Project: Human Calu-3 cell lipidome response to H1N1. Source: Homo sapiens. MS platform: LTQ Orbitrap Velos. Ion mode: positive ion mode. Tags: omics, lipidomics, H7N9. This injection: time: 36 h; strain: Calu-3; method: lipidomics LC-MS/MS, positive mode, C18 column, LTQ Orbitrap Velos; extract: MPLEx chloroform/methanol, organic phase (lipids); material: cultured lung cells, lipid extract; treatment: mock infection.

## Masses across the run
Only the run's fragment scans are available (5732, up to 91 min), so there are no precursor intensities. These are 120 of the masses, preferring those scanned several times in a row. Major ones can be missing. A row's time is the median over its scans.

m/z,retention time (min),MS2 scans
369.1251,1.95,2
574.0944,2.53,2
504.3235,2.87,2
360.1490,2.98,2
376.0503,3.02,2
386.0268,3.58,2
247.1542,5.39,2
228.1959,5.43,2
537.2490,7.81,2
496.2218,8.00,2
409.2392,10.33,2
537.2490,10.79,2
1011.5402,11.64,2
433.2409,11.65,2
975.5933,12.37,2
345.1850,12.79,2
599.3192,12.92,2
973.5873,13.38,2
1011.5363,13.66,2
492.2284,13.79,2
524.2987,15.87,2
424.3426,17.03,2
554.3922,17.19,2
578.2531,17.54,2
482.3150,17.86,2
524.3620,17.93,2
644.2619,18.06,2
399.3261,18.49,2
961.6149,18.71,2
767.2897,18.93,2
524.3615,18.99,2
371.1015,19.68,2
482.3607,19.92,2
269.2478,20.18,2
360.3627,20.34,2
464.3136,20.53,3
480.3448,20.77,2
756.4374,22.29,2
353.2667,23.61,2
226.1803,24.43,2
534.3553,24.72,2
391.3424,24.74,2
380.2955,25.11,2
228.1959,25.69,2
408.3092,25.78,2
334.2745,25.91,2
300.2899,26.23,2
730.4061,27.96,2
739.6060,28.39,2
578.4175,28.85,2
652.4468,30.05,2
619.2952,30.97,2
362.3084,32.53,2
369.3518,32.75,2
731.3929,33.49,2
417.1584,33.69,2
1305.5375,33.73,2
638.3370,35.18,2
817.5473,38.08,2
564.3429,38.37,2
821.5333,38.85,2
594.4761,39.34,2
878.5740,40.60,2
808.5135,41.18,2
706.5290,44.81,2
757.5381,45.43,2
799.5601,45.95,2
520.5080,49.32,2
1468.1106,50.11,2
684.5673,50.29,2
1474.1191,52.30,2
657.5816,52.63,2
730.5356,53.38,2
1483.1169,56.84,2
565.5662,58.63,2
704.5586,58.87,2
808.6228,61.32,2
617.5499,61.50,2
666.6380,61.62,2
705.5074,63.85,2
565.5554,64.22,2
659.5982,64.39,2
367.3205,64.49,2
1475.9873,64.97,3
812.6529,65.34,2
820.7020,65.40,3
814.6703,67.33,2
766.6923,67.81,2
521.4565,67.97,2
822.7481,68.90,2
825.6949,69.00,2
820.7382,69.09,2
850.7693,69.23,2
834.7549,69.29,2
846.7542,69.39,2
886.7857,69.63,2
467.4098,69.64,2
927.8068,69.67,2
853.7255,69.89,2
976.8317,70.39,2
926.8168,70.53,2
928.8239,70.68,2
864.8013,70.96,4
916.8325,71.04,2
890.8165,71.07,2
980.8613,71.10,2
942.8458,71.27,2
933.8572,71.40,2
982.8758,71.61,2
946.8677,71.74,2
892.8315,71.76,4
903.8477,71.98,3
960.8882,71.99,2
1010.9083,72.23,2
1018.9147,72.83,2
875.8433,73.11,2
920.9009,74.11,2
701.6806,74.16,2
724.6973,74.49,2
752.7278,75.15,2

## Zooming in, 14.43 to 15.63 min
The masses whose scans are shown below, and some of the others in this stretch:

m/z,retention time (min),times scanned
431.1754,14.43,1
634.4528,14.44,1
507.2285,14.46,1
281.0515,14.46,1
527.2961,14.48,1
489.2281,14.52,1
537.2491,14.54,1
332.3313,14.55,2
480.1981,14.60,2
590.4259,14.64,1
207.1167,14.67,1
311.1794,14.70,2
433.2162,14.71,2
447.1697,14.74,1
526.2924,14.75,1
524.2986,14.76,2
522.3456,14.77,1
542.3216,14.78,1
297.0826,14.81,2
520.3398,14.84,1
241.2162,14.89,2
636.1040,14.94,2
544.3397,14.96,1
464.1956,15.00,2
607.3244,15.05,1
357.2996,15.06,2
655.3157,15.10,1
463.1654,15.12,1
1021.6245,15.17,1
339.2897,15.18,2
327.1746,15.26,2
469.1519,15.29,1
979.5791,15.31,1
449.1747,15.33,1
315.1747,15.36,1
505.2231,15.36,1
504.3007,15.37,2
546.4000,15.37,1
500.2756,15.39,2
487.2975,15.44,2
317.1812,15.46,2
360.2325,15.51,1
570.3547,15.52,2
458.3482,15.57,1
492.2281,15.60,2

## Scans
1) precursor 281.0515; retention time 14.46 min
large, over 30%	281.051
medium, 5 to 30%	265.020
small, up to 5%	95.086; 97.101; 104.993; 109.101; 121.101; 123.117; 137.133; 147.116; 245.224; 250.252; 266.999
No annotation.

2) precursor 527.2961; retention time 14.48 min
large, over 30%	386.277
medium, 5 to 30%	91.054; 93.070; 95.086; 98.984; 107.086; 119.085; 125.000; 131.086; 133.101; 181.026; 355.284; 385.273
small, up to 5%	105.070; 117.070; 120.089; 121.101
Best ion formula, uncertain: C27H45NO7P+. What was isolated is the M+1 isotope of that ion.

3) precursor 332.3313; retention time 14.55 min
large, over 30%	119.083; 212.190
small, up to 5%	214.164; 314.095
Composition C23H42N+; not identified further. A better scan would help confirm this.

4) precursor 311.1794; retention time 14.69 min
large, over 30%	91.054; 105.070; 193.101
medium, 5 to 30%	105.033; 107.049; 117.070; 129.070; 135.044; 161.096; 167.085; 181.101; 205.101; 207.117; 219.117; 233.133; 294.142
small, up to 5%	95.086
Best ion formula, uncertain: C24H23+. Estimated probability 0.50.
Annotated peaks:
91.054 = C7H7+
95.086 = C7H11+
105.070 = C8H9+
117.070 = C9H9+
129.070 = C10H9+
167.085 = C13H11+
181.101 = C14H13+
193.101 = C15H13+
205.101 = C16H13+
207.117 = C16H15+
219.117 = C17H15+
233.133 = C18H17+

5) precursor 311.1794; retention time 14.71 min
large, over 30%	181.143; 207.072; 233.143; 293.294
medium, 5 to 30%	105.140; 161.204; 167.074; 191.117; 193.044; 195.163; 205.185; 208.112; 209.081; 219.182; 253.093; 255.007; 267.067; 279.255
No confident match or formula.

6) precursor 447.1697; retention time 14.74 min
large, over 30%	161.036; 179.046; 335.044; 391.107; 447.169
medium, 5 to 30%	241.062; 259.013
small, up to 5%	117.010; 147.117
Ranked ion formulas (unconfirmed): C20H33O7P2+, score 0.38. Mass differences fit C4H8 to 391.107.

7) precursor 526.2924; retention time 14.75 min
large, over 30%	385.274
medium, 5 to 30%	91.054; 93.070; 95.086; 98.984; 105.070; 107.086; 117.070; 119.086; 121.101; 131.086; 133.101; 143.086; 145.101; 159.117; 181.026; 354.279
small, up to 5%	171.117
Fragments are those of a lysophosphatidylethanolamine. Mass fits LPE 22:6, C27H44NO7P, as [M+H]+.
Annotated peaks:
91.054 = C7H7+
93.070 = C7H9+
95.086 = C7H11+
98.984 = H4O4P+
105.070 = C8H9+
107.086 = C8H11+
117.070 = C9H9+
119.086 = C9H11+
121.101 = C9H13+
131.086 = C10H11+
133.101 = C10H13+
143.086 = C11H11+
145.101 = C11H13+
159.117 = C12H15+
171.117 = C13H15+
181.026 = C5H10O5P+
354.279 = C24H36NO+
385.274 = C25H37O3+

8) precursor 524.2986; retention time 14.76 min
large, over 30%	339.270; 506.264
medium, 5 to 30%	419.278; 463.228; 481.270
C24H47NO9P+; most likely C24H46NO9P as [M+H]+. No structure assigned. Estimated probability 0.91. Likely class: Glycerophospholipids. A better scan would help confirm this.
Annotated peaks:
506.264 = C24H43O9P+•

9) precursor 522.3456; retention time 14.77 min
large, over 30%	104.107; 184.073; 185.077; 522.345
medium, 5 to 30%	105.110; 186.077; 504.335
Mass differences fit H2O to 504.335. By mass alone: 104.107 C5H14NO+. Often a marker: 104.107 (choline); isomers are possible.

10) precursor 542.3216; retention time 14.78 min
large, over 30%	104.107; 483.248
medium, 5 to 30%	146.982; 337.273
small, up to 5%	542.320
C26H50NNaO7P+; most likely C26H50NO7P as [M+Na]+. No structure assigned. Estimated probability 0.97. Likely class: Glycerophospholipids.
Annotated peaks:
104.107 = C5H14NO+
146.982 = C2H5NaO4P+
337.273 = C21H37O3+
483.248 = C23H41NaO7P+
542.320 = C26H50NNaO7P+ (precursor)

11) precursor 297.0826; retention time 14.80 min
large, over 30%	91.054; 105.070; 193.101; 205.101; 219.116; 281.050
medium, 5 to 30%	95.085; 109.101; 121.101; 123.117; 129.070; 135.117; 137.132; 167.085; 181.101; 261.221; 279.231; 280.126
By mass alone: 129.070 C10H9+, 105.070 C8H9+, 95.085 C7H11+, 91.054 C7H7+. Often a marker: 91.054 (benzyl or tropylium); isomers are possible.

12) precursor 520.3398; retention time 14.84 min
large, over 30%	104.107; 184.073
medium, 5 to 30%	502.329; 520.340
Elutes with scan 10, and together they fit one molecule, C26H50NO7P, as [M+Na]+ there and [M+H]+ here. Lipid: LPC 18:2 (C26H50NO7P, [M+H]+).
Annotated peaks:
104.107 = C5H14NO+
184.073 = C5H15NO4P+
502.329 = C26H49NO6P+
520.340 = C26H51NO7P+ (precursor)

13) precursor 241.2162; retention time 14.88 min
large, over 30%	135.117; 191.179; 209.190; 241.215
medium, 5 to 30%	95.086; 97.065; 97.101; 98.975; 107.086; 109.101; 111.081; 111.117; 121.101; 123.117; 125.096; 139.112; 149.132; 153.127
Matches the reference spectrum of FA 14:1 methyl ester: C15H28O2, ion [M+H]+. Class: fatty acid ester.
Annotated peaks:
95.086 = C7H11+
97.065 = C6H9O+
97.101 = C7H13+
107.086 = C8H11+
109.101 = C8H13+
111.081 = C7H11O+
111.117 = C8H15+
121.101 = C9H13+
123.117 = C9H15+
125.096 = C8H13O+
139.112 = C9H15O+
153.127 = C10H17O+
191.179 = C14H23+
209.190 = C14H25O+
241.215 = C15H29O2+ (precursor)

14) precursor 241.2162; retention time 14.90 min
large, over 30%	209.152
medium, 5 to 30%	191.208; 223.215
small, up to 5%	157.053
Composition C15H29O2+; not identified further. A better scan would help confirm this. Much of the strong signal is not assigned to this ion.

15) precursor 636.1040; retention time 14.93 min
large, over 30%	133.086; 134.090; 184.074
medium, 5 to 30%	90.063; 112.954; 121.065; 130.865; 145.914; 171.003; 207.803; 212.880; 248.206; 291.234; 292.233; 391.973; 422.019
By mass alone: 133.086 C6H13O3+, 121.065 C8H9O+. Often a marker: 133.086 (polyethylene glycol unit); isomers are possible.

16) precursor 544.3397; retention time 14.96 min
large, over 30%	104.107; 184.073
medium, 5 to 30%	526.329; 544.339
[M+H]+ of LPC 20:4, C28H50NO7P (rule-based lipid annotation). Double-bond position and branching are not determined.
Annotated peaks:
104.107 = C5H14NO+
184.073 = C5H15NO4P+
526.329 = C28H49NO6P+
544.339 = C28H51NO7P+ (precursor)

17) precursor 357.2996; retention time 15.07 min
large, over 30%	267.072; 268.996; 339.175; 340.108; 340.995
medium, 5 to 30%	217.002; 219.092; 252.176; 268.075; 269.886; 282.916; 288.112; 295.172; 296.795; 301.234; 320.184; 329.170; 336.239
Best ion formula, uncertain: C21H41O4+.

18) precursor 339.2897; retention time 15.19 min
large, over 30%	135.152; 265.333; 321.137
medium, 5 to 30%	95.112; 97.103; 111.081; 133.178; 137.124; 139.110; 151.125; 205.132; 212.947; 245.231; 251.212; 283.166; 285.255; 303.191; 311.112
Composition C21H39O3+; not identified further. A better scan would help confirm this.

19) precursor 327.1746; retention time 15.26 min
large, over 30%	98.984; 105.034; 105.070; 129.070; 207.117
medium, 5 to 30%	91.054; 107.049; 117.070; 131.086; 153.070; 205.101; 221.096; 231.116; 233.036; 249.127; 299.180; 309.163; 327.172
Best ion formula, uncertain: C24H23O+. Estimated probability 0.78.
Annotated peaks:
91.054 = C7H7+
105.034 = C7H5O+
105.070 = C8H9+
107.049 = C7H7O+
117.070 = C9H9+
129.070 = C10H9+
131.086 = C10H11+
153.070 = C12H9+
205.101 = C16H13+
207.117 = C16H15+
221.096 = C16H13O+
231.116 = C18H15+
249.127 = C18H17O+
299.180 = C23H23+
309.163 = C24H21+
327.172 = C24H23O+ (precursor)

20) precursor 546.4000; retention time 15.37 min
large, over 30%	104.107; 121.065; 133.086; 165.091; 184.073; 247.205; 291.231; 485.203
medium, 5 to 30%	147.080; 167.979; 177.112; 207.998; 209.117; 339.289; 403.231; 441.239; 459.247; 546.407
By mass alone: 133.086 C6H13O3+, 121.065 C8H9O+, 104.107 C5H14NO+. Often a marker: 133.086 (polyethylene glycol unit), 104.107 (choline); isomers are possible.

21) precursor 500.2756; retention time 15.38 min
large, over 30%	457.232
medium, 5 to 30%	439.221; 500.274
[M+Na]+ of LPE 18:2, C23H44NO7P. Estimated probability 0.94.
Annotated peaks:
439.221 = C21H37NaO6P+
457.232 = C21H39NaO7P+
500.274 = C23H44NNaO7P+ (precursor)

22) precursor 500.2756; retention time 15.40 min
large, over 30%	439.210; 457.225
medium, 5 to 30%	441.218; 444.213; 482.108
[M+Na]+ of LPE 18:2, C23H44NO7P. A better scan would help confirm this. Estimated probability 0.90.
Annotated peaks:
444.213 = C19H36NNaO7P+

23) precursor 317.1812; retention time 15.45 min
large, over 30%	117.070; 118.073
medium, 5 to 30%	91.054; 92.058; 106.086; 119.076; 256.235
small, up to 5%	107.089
By mass alone: 117.070 C9H9+, 106.086 C4H12NO2+, 91.054 C7H7+.

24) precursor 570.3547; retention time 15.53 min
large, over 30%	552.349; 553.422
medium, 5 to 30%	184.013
Composition C30H53NO7P+; not identified further. A better scan would help confirm this.

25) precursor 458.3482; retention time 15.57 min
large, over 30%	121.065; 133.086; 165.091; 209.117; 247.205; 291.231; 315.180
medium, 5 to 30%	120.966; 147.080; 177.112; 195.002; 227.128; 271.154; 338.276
C25H48NO6+; most likely C25H44O6 as [M+NH4]+. No structure assigned. Estimated probability 1.00. Likely class: Benzene and substituted derivatives.
Structure candidates for C25H44O6 [M+NH4]+, most likely first:
CCCCCCC(C)(C)c1ccc(OCCOCCOCCOCCOCCO)cc1 (43%)
CCCCCCCCCc1ccc(OCCOCCOCCOCCOCCO)cc1 (11%)
CCCCCC(C)(CC)c1ccc(OCCOCCOCCOCCOCCO)cc1 (4%)
CCC(C)CCC(CC)c1ccc(OCCOCCOCCOCCOCCO)cc1 (4%)
other (38%)
Annotated peaks:
121.065 = C8H9O+
147.080 = C10H11O+
165.091 = C10H13O2+
209.117 = C12H17O3+
227.128 = C12H19O4+
247.205 = C17H27O+
271.154 = C14H23O5+
315.180 = C16H27O6+

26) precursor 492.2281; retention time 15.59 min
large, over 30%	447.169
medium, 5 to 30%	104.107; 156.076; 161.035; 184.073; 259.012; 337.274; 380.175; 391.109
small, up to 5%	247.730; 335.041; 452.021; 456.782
Mass differences fit C2H7N to 447.169. By mass alone: 156.076 C6H10N3O2+, 104.107 C5H14NO+.

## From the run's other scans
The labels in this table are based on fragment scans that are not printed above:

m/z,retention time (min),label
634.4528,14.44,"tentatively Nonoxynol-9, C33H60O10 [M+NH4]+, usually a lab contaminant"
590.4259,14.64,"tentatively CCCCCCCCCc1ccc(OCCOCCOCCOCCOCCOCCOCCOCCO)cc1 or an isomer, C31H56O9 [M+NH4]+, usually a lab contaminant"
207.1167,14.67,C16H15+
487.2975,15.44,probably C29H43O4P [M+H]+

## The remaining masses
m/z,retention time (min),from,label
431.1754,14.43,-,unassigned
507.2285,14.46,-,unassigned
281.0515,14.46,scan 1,unassigned
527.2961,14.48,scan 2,perhaps an isotope peak of C27H45NO7P+
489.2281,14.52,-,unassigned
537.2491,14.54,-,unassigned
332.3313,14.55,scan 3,probably C23H42N+
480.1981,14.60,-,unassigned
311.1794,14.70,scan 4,tentatively C24H23+
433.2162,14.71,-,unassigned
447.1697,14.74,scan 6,unassigned
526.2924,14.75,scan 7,"LPE 22:6, C27H44NO7P [M+H]+"
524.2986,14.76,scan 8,probably C24H46NO9P [M+H]+
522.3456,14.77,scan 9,unassigned
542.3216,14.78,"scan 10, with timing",probably [M+Na]+ of the molecule that gives 520.3398 (LPC 18:2)
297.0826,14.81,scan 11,unassigned
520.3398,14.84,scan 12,"LPC 18:2, C26H50NO7P [M+H]+"
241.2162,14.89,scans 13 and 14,"putatively FA 14:1 methyl ester, C15H28O2 [M+H]+"
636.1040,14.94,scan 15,unassigned
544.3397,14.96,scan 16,"LPC 20:4, C28H50NO7P [M+H]+"
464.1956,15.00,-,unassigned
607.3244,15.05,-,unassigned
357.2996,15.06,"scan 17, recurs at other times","tentatively C21H41O4+ (perhaps background, or a peak's tail)"
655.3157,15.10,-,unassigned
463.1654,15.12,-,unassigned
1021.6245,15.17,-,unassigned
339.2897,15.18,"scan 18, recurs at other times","probably C21H39O3+ (perhaps background, or a peak's tail)"
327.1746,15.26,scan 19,tentatively C24H23O+
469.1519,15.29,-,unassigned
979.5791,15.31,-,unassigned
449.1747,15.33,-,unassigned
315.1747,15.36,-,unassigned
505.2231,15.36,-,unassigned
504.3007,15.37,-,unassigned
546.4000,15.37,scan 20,unassigned
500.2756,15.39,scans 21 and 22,"LPE 18:2, C23H44NO7P [M+Na]+"
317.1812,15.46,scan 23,unassigned
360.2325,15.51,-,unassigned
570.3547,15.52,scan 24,probably C30H53NO7P+
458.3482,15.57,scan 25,probably C25H44O6 [M+NH4]+
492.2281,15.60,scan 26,unassigned

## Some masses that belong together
- At 14.84 min, 2 masses probably come from one molecule, LPC 18:2 (C26H50NO7P): 520.3398 [M+H]+ and 542.3216 [M+Na]+.